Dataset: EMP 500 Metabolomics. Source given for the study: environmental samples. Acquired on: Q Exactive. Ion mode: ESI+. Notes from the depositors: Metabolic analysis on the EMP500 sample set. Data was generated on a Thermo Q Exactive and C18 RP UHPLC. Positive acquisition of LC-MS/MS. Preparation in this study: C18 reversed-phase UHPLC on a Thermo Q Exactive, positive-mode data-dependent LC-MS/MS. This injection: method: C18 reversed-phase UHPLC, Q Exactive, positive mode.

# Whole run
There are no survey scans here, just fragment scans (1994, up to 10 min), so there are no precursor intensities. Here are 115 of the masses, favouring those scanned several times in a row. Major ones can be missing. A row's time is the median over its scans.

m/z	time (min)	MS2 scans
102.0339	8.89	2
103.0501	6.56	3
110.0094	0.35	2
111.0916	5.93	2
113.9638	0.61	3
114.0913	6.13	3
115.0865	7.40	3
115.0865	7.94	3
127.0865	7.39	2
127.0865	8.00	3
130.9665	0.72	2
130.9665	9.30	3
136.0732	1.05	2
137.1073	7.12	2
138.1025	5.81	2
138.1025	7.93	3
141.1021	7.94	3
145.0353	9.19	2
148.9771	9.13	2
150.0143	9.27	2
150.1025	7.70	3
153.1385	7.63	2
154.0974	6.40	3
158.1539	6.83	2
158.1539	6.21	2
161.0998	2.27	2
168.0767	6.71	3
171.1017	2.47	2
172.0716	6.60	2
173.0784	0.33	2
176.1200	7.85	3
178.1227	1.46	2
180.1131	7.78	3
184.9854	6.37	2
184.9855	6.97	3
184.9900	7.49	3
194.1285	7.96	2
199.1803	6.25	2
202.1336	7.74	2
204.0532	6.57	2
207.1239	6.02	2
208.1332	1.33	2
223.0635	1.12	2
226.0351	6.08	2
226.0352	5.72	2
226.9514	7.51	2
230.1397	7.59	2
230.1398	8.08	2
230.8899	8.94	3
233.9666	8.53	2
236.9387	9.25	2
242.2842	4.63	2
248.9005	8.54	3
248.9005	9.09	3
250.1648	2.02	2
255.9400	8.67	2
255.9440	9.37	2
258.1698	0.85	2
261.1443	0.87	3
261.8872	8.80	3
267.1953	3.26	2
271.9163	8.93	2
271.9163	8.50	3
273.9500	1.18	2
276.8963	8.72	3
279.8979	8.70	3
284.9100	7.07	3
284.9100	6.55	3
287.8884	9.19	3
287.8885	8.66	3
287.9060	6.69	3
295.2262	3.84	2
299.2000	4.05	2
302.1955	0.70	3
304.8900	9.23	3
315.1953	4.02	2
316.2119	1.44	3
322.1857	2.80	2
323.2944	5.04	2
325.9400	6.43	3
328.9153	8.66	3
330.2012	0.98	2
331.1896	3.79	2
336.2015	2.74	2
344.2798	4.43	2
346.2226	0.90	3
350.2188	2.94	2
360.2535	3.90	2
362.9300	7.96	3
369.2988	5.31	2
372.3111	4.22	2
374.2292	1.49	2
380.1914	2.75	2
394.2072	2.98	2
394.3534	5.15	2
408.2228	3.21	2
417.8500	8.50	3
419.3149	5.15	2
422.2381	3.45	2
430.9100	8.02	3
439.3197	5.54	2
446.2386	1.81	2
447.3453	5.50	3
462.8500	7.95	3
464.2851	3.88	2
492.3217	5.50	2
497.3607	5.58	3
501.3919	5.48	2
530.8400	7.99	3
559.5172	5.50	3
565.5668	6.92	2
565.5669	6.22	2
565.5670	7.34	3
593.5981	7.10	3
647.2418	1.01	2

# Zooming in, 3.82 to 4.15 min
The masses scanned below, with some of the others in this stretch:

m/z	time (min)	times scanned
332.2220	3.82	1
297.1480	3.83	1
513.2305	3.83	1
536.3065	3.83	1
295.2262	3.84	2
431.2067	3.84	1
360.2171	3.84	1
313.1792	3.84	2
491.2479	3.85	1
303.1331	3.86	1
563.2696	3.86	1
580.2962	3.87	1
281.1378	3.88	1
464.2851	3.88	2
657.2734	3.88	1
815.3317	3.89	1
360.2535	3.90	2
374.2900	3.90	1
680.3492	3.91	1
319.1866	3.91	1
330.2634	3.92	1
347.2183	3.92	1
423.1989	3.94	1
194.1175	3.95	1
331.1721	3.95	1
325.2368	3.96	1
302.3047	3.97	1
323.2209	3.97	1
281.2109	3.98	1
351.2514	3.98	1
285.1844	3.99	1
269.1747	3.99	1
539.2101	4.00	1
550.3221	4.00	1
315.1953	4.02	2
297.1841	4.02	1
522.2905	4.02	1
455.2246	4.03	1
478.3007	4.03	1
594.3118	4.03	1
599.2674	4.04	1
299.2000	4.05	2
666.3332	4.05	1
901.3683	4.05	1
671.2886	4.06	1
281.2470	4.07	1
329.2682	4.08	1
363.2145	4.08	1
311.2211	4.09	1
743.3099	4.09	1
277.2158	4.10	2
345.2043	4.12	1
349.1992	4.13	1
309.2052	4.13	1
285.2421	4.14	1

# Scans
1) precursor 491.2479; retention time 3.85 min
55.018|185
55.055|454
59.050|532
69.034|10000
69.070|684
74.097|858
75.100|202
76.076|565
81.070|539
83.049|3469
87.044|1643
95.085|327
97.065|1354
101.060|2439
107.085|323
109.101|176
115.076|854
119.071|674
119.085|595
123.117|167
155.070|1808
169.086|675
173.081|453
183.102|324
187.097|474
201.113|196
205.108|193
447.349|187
Composition C23H39O11+; not identified further. Estimated probability 0.97. Class: Carboxylic acids and derivatives.
Peak assignments: 55.055 C4H7+; 59.050 C3H7O+; 69.034 C4H5O+; 69.070 C5H9+; 81.070 C6H9+; 83.049 C5H7O+; 87.044 C4H7O2+; 97.065 C6H9O+; 101.060 C5H9O2+; 115.076 C6H11O2+; 119.071 C5H11O3+; 119.085 C9H11+; 155.070 C8H11O3+; 169.086 C9H13O3+; 173.081 C8H13O4+; 187.097 C9H15O4+

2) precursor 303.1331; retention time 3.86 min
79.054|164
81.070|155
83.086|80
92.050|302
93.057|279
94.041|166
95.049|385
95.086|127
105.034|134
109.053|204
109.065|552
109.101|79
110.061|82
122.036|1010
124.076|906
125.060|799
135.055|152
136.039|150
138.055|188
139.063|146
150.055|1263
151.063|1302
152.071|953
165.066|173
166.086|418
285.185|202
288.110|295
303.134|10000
Composition C16H19N2O4+; not identified further. Estimated probability 0.99.
Peak assignments: 79.054 C6H7+; 81.070 C6H9+; 83.086 C6H11+; 92.050 C6H6N+; 93.057 C6H7N+•; 94.041 C6H6O+•; 95.049 C6H7O+; 95.086 C7H11+; 105.034 C7H5O+; 109.053 C6H7NO+•; 109.065 C7H9O+; 109.101 C8H13+; 110.061 C6H8NO+; 122.036 C7H6O2+•; 124.076 C7H10NO+; 125.060 C7H9O2+; 135.055 C7H7N2O+; 136.039 C7H6NO2+; 138.055 C7H8NO2+; 139.063 C7H9NO2+•; 150.055 C8H8NO2+; 151.063 C8H9NO2+•; 152.071 C8H10NO2+; 165.066 C8H9N2O2+; 166.086 C9H12NO2+; 288.110 C15H16N2O4+•; 303.134 precursor

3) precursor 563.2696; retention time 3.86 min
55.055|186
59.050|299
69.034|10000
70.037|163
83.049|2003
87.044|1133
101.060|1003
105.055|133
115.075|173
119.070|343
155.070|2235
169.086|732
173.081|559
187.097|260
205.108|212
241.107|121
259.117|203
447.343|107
Tentative composition C26H43O13+. Estimated probability 0.51.
Peak assignments: 69.034 C4H5O+; 83.049 C5H7O+; 87.044 C4H7O2+; 101.060 C5H9O2+; 155.070 C8H11O3+; 169.086 C9H13O3+; 173.081 C8H13O4+

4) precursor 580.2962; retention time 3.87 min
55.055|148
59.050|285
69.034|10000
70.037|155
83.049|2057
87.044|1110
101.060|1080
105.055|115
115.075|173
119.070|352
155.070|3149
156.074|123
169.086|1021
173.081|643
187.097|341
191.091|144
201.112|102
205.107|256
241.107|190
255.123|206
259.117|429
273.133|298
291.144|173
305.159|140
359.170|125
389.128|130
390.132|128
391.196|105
Likely formula C26H42O13 ([M+NH4]+, ion C26H46NO13+). Estimated probability 0.97.
Peak assignments: 69.034 C4H5O+; 83.049 C5H7O+; 87.044 C4H7O2+; 101.060 C5H9O2+; 155.070 C8H11O3+; 169.086 C9H13O3+; 173.081 C8H13O4+; 259.117 C12H19O6+

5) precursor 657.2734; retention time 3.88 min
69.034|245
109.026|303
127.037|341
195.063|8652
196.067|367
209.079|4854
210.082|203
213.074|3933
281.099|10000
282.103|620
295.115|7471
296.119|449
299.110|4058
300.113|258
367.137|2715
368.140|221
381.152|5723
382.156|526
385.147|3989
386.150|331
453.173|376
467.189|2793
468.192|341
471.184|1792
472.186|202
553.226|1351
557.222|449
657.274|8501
Likely formula C29H46O15 ([M+Na]+, ion C29H46NaO15+). Estimated probability 0.99. Class: Carboxylic acids and derivatives.
Candidates for C29H46O15 [M+Na]+, with the chance of each: 0.18 COC(=O)CC(C)OC(=O)CC(C)OC(=O)CC(C)OC(=O)CC(C)OC(=O)CC(C)OC(=O)CC(C)OC(=O)CC(C)O (in silico); 0.82 none of these
Peak assignments: 195.063 C8H12NaO4+; 209.079 C9H14NaO4+; 213.074 C8H14NaO5+; 281.099 C12H18NaO6+; 295.115 C13H20NaO6+; 299.110 C12H20NaO7+; 367.137 C16H24NaO8+; 657.274 precursor

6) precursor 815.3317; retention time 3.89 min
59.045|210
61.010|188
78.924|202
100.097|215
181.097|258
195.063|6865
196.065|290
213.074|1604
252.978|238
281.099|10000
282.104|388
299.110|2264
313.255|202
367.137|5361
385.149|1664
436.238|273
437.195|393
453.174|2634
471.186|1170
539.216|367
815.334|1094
[M+Na]+ of C36H56O19, probably CC(O)CC(=O)OC(C)CC(=O)OC(C)CC(=O)OC(C)CC(=O)OC(C)CC(=O)OC(C)CC(=O)OC(C)CC(=O)OC(C)CC(=O)OC(C)CC(=O)O. Estimated probability 0.78.
Candidates for C36H56O19 [M+Na]+, with the chance of each: 0.78 CC(O)CC(=O)OC(C)CC(=O)OC(C)CC(=O)OC(C)CC(=O)OC(C)CC(=O)OC(C)CC(=O)OC(C)CC(=O)OC(C)CC(=O)OC(C)CC(=O)O; 0.22 none of these
Peak assignments: 195.063 C8H12NaO4+; 213.074 C8H14NaO5+; 281.099 C12H18NaO6+; 299.110 C12H20NaO7+; 815.334 precursor

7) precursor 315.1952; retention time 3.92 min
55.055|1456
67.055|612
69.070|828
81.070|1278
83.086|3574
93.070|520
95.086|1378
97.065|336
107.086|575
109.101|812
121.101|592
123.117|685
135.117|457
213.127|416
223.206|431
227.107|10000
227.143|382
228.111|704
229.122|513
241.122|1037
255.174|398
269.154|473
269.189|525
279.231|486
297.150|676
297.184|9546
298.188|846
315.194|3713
Composition C20H27O3+; not identified further. Estimated probability 1.00.
Peak assignments: 55.055 C4H7+; 67.055 C5H7+; 69.070 C5H9+; 81.070 C6H9+; 83.086 C6H11+; 93.070 C7H9+; 95.086 C7H11+; 107.086 C8H11+; 109.101 C8H13+; 121.101 C9H13+; 123.117 C9H15+; 135.117 C10H15+; 213.127 C15H17O+; 227.107 C15H15O2+ loss of C5H12O; 229.122 C15H17O2+ loss of C5H10O; 241.122 C16H17O2+ loss of C4H10O; 269.154 C18H21O2+ loss of C2H6O; 269.189 C19H25O+ loss of CH2O2; 297.184 C20H25O2+ loss of H2O; 315.194 precursor

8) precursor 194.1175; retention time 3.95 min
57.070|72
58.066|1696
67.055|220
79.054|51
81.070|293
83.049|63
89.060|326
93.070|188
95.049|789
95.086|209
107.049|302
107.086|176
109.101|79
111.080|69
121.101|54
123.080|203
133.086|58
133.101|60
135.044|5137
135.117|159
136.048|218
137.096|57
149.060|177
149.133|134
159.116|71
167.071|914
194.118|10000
Composition C11H16NO2+; not identified further. Estimated probability 0.97.
Peak assignments: 58.066 C3H8N+; 67.055 C5H7+; 81.070 C6H9+; 95.049 C6H7O+ loss of C5H9NO; 95.086 C7H11+ loss of C4H5NO2; 107.049 C7H7O+ loss of C4H9NO; 135.044 C8H7O2+ loss of C3H9N; 194.118 precursor

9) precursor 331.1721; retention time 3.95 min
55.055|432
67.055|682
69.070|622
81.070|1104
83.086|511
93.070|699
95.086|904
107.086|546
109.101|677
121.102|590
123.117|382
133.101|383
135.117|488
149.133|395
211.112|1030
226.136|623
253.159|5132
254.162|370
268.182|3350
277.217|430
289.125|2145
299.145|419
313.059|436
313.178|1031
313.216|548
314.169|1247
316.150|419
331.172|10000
Candidate ion formulas, none certain: C20H27O2S+ 0.49. Mass differences fit C3H6 to 289.125. By mass alone: 149.133 C11H17+, 135.117 C10H15+, 133.101 C10H13+, 123.117 C9H15+, 121.102 C9H13+, 109.101 C8H13+, 107.086 C8H11+, 95.086 C7H11+, 93.070 C7H9+, 83.086 C6H11+, 81.070 C6H9+, 69.070 C5H9+, 67.055 C5H7+, 55.055 C4H7+.

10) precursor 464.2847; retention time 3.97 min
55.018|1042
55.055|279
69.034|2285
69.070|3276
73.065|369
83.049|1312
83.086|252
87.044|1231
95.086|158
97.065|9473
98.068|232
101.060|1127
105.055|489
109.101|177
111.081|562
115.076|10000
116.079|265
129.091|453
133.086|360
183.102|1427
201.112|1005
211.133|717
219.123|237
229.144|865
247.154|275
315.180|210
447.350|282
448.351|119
Likely formula C22H38O9 ([M+NH4]+, ion C22H42NO9+). Estimated probability 0.97.
Peak assignments: 55.018 C3H3O+; 69.034 C4H5O+; 69.070 C5H9+; 83.049 C5H7O+; 87.044 C4H7O2+; 97.065 C6H9O+; 101.060 C5H9O2+; 105.055 C4H9O3+; 111.081 C7H11O+; 115.076 C6H11O2+; 129.091 C7H13O2+; 183.102 C10H15O3+; 201.112 C10H17O4+; 211.133 C12H19O3+; 229.144 C12H21O4+

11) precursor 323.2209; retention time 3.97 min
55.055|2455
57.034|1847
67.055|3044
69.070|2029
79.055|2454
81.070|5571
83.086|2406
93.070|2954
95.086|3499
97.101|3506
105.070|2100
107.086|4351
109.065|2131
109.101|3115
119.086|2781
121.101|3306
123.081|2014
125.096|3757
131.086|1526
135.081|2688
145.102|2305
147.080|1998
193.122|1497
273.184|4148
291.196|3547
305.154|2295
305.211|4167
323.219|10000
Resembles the [M+H-H2O]+ spectrum of FA 18:3;O2 (m/z 293.2111); the precursor differs by +CH2O. That gives C19H31O4+. Treat the relationship as a lead only.
Peak assignments: 55.055 C4H7+; 57.034 C3H5O+; 67.055 C5H7+; 69.070 C5H9+; 79.055 C6H7+; 81.070 C6H9+; 83.086 C6H11+; 93.070 C7H9+; 95.086 C7H11+; 97.101 C7H13+; 105.070 C8H9+; 107.086 C8H11+; 109.065 C7H9O+; 109.101 C8H13+; 119.086 C9H11+; 121.101 C9H13+; 123.081 C8H11O+; 125.096 C8H13O+; 131.086 C10H11+; 135.081 C9H11O+; 145.102 C11H13+; 147.080 C10H11O+; 193.122 C12H17O2+; 305.211 C19H29O3+ loss of H2O; 323.219 precursor

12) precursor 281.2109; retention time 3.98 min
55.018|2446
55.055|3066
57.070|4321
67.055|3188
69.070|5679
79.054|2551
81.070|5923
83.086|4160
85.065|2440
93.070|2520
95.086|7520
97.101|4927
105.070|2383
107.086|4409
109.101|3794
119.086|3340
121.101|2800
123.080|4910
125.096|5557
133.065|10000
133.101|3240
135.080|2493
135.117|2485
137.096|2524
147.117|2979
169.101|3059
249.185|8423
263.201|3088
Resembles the [M+H-H2O]+ spectrum of FA 18:3;O2 (m/z 293.2111); the precursor differs by -C. That gives C17H29O3+. The formula is firmer than the structure.
Peak assignments: 55.018 C3H3O+; 55.055 C4H7+; 57.070 C4H9+; 67.055 C5H7+; 69.070 C5H9+; 79.054 C6H7+; 81.070 C6H9+; 83.086 C6H11+; 85.065 C5H9O+; 93.070 C7H9+; 95.086 C7H11+; 97.101 C7H13+; 105.070 C8H9+; 107.086 C8H11+; 109.101 C8H13+; 119.086 C9H11+; 121.101 C9H13+; 123.080 C8H11O+; 125.096 C8H13O+; 133.101 C10H13+; 135.080 C9H11O+; 135.117 C10H15+; 137.096 C9H13O+; 147.117 C11H15+; 263.201 C17H27O2+ loss of H2O

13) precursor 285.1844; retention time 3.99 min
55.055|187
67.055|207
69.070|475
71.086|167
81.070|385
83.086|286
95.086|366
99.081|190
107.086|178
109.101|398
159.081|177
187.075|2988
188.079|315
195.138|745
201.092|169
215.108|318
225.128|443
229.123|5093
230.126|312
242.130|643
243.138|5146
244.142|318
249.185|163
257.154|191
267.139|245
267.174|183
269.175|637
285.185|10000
Composition C19H25O2+; not identified further. Estimated probability 0.99.
Peak assignments: 67.055 C5H7+; 69.070 C5H9+; 81.070 C6H9+; 83.086 C6H11+; 95.086 C7H11+; 109.101 C8H13+; 187.075 C12H11O2+ loss of C7H14; 195.138 C12H19O2+ loss of C7H6; 215.108 C14H15O2+ loss of C5H10; 225.128 C16H17O+ loss of C3H8O; 229.123 C15H17O2+ loss of C4H8; 242.130 C16H18O2+•; 243.138 C16H19O2+ loss of C3H6; 285.185 precursor

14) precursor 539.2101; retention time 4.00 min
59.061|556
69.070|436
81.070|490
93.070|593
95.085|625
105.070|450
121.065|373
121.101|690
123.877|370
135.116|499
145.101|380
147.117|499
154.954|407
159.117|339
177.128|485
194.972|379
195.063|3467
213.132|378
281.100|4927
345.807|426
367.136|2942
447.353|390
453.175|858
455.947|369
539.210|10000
Composition C24H36NaO12+; not identified further. Estimated probability 1.00.
Peak assignments: 69.070 C5H9+; 81.070 C6H9+; 93.070 C7H9+; 95.085 C7H11+; 105.070 C8H9+; 121.065 C8H9O+; 121.101 C9H13+; 135.116 C10H15+; 145.101 C11H13+; 147.117 C11H15+; 159.117 C12H15+; 177.128 C12H17O+; 195.063 C8H12NaO4+; 281.100 C12H18NaO6+; 367.136 C16H24NaO8+; 539.210 precursor

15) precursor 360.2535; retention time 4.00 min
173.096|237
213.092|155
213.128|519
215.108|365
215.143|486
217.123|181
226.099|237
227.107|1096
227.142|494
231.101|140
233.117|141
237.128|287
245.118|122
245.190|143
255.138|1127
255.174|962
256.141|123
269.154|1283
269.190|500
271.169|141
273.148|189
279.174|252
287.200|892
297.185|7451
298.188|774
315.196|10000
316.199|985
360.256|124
Composition C22H34NO3+; not identified further. Estimated probability 0.94.
Peak assignments: 213.128 C15H17O+; 215.143 C15H19O+; 227.142 C16H19O+; 255.174 C18H23O+; 269.190 C19H25O+ loss of C3H9NO2; 287.200 C19H27O2+ loss of C3H7NO; 297.185 C20H25O2+; 315.196 C20H27O3+ loss of C2H7N; 360.256 precursor

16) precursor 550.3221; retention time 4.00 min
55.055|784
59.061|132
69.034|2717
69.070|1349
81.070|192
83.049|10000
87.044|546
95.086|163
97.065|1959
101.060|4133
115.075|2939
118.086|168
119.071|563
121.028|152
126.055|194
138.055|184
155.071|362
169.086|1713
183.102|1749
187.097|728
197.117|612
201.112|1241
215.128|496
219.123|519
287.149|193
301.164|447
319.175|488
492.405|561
Likely formula C26H44O11 ([M+NH4]+, ion C26H48NO11+). Estimated probability 0.95.
Peak assignments: 55.055 C4H7+; 69.034 C4H5O+; 69.070 C5H9+; 83.049 C5H7O+; 87.044 C4H7O2+; 97.065 C6H9O+; 101.060 C5H9O2+; 115.075 C6H11O2+; 119.071 C5H11O3+; 169.086 C9H13O3+; 183.102 C10H15O3+; 187.097 C9H15O4+; 197.117 C11H17O3+; 201.112 C10H17O4+; 215.128 C11H19O4+; 219.123 C10H19O5+; 301.164 C15H25O6+; 319.175 C15H27O7+

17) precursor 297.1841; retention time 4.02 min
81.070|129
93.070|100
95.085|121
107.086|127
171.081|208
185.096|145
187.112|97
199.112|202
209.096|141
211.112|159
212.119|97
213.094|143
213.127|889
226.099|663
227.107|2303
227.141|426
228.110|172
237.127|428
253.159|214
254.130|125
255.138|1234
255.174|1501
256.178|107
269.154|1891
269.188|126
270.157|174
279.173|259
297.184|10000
Composition C20H25O2+; not identified further. Estimated probability 1.00.
Peak assignments: 81.070 C6H9+; 93.070 C7H9+; 95.085 C7H11+; 107.086 C8H11+; 171.081 C12H11O+; 185.096 C13H13O+; 187.112 C13H15O+; 199.112 C14H15O+ loss of C6H10O; 209.096 C15H13O+ loss of C5H12O; 211.112 C15H15O+ loss of C5H10O; 213.127 C15H17O+ loss of C5H8O; 226.099 C15H14O2+•; 227.107 C15H15O2+ loss of C5H10; 237.127 C17H17O+ loss of C3H8O; 253.159 C18H21O+ loss of C2H4O; 255.138 C17H19O2+ loss of C3H6; 255.174 C18H23O+ loss of C2H2O; 269.154 C18H21O2+ loss of C2H4; 297.184 precursor

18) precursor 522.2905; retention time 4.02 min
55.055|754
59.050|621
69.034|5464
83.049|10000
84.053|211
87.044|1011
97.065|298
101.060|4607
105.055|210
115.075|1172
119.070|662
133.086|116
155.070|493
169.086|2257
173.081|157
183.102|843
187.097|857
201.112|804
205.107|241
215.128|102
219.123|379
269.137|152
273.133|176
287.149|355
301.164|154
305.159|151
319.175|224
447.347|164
Likely formula C24H40O11 ([M+NH4]+, ion C24H44NO11+). Estimated probability 0.95.
Peak assignments: 55.055 C4H7+; 59.050 C3H7O+; 69.034 C4H5O+; 83.049 C5H7O+; 87.044 C4H7O2+; 101.060 C5H9O2+; 115.075 C6H11O2+; 119.070 C5H11O3+; 155.070 C8H11O3+; 169.086 C9H13O3+; 183.102 C10H15O3+; 187.097 C9H15O4+; 201.112 C10H17O4+

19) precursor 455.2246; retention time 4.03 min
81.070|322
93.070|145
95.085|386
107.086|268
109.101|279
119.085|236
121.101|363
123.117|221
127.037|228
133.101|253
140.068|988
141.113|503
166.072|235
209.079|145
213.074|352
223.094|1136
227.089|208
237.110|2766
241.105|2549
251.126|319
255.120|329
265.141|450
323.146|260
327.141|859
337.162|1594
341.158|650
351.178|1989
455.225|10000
Likely formula C21H36O9 ([M+Na]+, ion C21H36NaO9+). This ion alone may not settle the call. Estimated probability 0.92.
Peak assignments: 81.070 C6H9+; 93.070 C7H9+; 95.085 C7H11+; 107.086 C8H11+; 109.101 C8H13+; 119.085 C9H11+; 121.101 C9H13+; 123.117 C9H15+; 127.037 C4H8NaO3+; 133.101 C10H13+; 209.079 C9H14NaO4+; 213.074 C8H14NaO5+; 223.094 C10H16NaO4+; 227.089 C9H16NaO5+; 237.110 C11H18NaO4+; 241.105 C10H18NaO5+; 251.126 C12H20NaO4+; 255.120 C11H20NaO5+; 265.141 C13H22NaO4+; 323.146 C15H24NaO6+; 327.141 C14H24NaO7+; 337.162 C16H26NaO6+; 341.158 C15H26NaO7+; 351.178 C17H28NaO6+; 455.225 precursor

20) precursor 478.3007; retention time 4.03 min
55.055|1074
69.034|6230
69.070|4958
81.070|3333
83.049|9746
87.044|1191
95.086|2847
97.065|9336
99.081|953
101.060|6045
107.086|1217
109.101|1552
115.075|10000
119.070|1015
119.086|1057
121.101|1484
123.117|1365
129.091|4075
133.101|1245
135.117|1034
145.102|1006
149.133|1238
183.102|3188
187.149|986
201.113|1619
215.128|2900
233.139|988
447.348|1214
Likely formula C23H40O9 ([M+NH4]+, ion C23H44NO9+). Estimated probability 0.94.
Peak assignments: 55.055 C4H7+; 69.034 C4H5O+; 69.070 C5H9+; 81.070 C6H9+; 83.049 C5H7O+; 87.044 C4H7O2+; 95.086 C7H11+; 97.065 C6H9O+; 99.081 C6H11O+; 101.060 C5H9O2+; 107.086 C8H11+; 109.101 C8H13+; 115.075 C6H11O2+; 119.070 C5H11O3+; 119.086 C9H11+; 121.101 C9H13+; 123.117 C9H15+; 129.091 C7H13O2+; 133.101 C10H13+; 135.117 C10H15+; 145.102 C11H13+; 149.133 C11H17+; 183.102 C10H15O3+; 187.149 C14H19+; 201.113 C10H17O4+; 215.128 C11H19O4+; 233.139 C11H21O5+

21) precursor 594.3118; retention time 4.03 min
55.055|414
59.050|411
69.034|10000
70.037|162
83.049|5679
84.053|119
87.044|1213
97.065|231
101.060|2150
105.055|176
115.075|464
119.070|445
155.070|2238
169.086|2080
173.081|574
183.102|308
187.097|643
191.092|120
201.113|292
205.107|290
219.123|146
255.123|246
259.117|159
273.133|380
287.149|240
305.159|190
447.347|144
Likely formula C27H44O13 ([M+NH4]+, ion C27H48NO13+). Estimated probability 0.99. Class: Carboxylic acids and derivatives.
Peak assignments: 55.055 C4H7+; 59.050 C3H7O+; 69.034 C4H5O+; 83.049 C5H7O+; 87.044 C4H7O2+; 101.060 C5H9O2+; 115.075 C6H11O2+; 119.070 C5H11O3+; 155.070 C8H11O3+; 169.086 C9H13O3+; 173.081 C8H13O4+; 187.097 C9H15O4+

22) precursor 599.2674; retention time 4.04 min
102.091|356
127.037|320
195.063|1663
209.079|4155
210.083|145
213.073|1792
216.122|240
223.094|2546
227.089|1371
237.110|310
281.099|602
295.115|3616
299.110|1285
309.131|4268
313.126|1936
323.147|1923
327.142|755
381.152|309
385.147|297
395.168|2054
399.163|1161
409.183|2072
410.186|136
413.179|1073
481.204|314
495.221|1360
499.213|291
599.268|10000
Appears at about the same time as scan 21, and together they fit one molecule, C27H44O13, as [M+NH4]+ there and [M+Na]+ here. So this ion is probably C27H44NaO13+.
Peak assignments: 127.037 C4H8NaO3+; 195.063 C8H12NaO4+; 209.079 C9H14NaO4+; 213.073 C8H14NaO5+; 223.094 C10H16NaO4+; 227.089 C9H16NaO5+; 237.110 C11H18NaO4+; 281.099 C12H18NaO6+; 295.115 C13H20NaO6+; 299.110 C12H20NaO7+; 309.131 C14H22NaO6+; 313.126 C13H22NaO7+; 323.147 C15H24NaO6+; 327.142 C14H24NaO7+; 381.152 C17H26NaO8+; 385.147 C16H26NaO9+; 395.168 C18H28NaO8+; 409.183 C19H30NaO8+; 481.204 C22H34NaO10+; 499.213 C22H36NaO11+; 599.268 precursor

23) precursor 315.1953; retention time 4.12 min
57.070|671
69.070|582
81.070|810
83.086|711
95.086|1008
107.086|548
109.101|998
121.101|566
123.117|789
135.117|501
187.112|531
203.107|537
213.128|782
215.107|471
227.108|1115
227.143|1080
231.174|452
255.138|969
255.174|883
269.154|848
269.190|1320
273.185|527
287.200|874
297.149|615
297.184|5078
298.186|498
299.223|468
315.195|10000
Composition C20H27O3+; not identified further. Estimated probability 0.99.
Peak assignments: 57.070 C4H9+; 69.070 C5H9+; 81.070 C6H9+; 83.086 C6H11+; 95.086 C7H11+; 107.086 C8H11+; 109.101 C8H13+; 121.101 C9H13+; 123.117 C9H15+; 135.117 C10H15+; 187.112 C13H15O+; 203.107 C13H15O2+; 213.128 C15H17O+; 215.107 C14H15O2+; 227.108 C15H15O2+ loss of C5H12O; 227.143 C16H19O+ loss of C4H8O2; 231.174 C16H23O+ loss of C4H4O2; 255.138 C17H19O2+ loss of C3H8O; 255.174 C18H23O+ loss of C2H4O2; 269.154 C18H21O2+ loss of C2H6O; 269.190 C19H25O+ loss of CH2O2; 273.185 C18H25O2+ loss of C2H2O; 287.200 C19H27O2+ loss of CO; 297.184 C20H25O2+ loss of H2O; 315.195 precursor

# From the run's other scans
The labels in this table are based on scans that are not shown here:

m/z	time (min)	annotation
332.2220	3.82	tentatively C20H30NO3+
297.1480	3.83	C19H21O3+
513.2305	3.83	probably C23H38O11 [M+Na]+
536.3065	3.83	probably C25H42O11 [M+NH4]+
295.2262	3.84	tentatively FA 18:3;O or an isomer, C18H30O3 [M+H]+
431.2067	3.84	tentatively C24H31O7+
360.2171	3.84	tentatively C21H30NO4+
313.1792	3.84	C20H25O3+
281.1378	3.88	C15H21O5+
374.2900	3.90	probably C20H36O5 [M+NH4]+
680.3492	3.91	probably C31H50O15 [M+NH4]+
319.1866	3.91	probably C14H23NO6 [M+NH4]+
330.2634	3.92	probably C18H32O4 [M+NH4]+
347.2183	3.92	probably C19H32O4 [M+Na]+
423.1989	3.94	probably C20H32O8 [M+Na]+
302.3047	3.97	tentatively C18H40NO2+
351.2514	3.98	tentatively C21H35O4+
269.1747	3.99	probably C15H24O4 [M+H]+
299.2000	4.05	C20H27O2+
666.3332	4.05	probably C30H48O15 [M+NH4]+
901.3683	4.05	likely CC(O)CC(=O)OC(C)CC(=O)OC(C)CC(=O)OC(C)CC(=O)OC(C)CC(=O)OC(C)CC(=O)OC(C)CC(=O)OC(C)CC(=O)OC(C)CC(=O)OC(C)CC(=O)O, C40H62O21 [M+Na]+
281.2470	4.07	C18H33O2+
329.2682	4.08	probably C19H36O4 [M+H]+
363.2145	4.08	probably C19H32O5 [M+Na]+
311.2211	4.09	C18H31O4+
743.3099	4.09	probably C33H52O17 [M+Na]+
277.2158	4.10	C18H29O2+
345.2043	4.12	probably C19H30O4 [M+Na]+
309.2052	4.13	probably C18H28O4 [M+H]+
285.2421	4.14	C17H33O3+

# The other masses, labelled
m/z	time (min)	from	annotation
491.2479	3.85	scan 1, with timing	probably [M+H]+ of the molecule that gives 513.2305 (C23H38O11)
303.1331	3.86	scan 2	C16H19N2O4+
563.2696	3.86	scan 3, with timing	probably [M+H]+ of the molecule that gives 580.2962 (C26H42O13)
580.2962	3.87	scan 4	probably C26H42O13 [M+NH4]+
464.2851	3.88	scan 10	probably C22H38O9 [M+NH4]+
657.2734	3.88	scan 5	probably C29H46O15 [M+Na]+
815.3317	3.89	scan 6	likely CC(O)CC(=O)OC(C)CC(=O)OC(C)CC(=O)OC(C)CC(=O)OC(C)CC(=O)OC(C)CC(=O)OC(C)CC(=O)OC(C)CC(=O)OC(C)CC(=O)O, C36H56O19 [M+Na]+, usually a lab contaminant
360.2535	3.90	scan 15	C22H34NO3+
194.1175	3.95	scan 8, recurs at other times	C11H16NO2+ (perhaps background, or a peak's tail)
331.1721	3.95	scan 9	unknown
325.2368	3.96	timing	probably [M+H]+ of the molecule that gives 347.2183 (C19H32O4)
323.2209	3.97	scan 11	C19H31O4+
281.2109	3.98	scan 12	C17H29O3+
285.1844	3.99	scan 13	C19H25O2+
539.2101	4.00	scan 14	C24H36NaO12+
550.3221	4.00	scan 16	probably C26H44O11 [M+NH4]+
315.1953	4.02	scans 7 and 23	C20H27O3+
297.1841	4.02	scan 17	C20H25O2+
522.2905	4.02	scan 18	probably C24H40O11 [M+NH4]+
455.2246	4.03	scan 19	probably C21H36O9 [M+Na]+
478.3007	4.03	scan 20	probably C23H40O9 [M+NH4]+
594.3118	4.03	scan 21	probably C27H44O13 [M+NH4]+
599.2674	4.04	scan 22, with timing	probably [M+Na]+ of the molecule that gives 594.3118 (C27H44O13)
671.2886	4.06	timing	probably [M+Na]+ of the molecule that gives 666.3332 (C30H48O15)
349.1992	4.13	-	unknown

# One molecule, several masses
- At 3.83 min, 2 masses probably come from one molecule, C23H38O11: 513.2305 [M+Na]+ and 491.2479 [M+H]+.
- At 3.87 min, 2 masses probably come from one molecule, C26H42O13: 580.2962 [M+NH4]+ and 563.2696 [M+H]+.
- At 3.92 min, 2 masses probably come from one molecule, C19H32O4: 347.2183 [M+Na]+ and 325.2368 [M+H]+.
- At 4.03 min, 2 masses probably come from one molecule, C27H44O13: 594.3118 [M+NH4]+ and 599.2674 [M+Na]+.
- At 4.05 min, 2 masses probably come from one molecule, C30H48O15: 666.3332 [M+NH4]+ and 671.2886 [M+Na]+.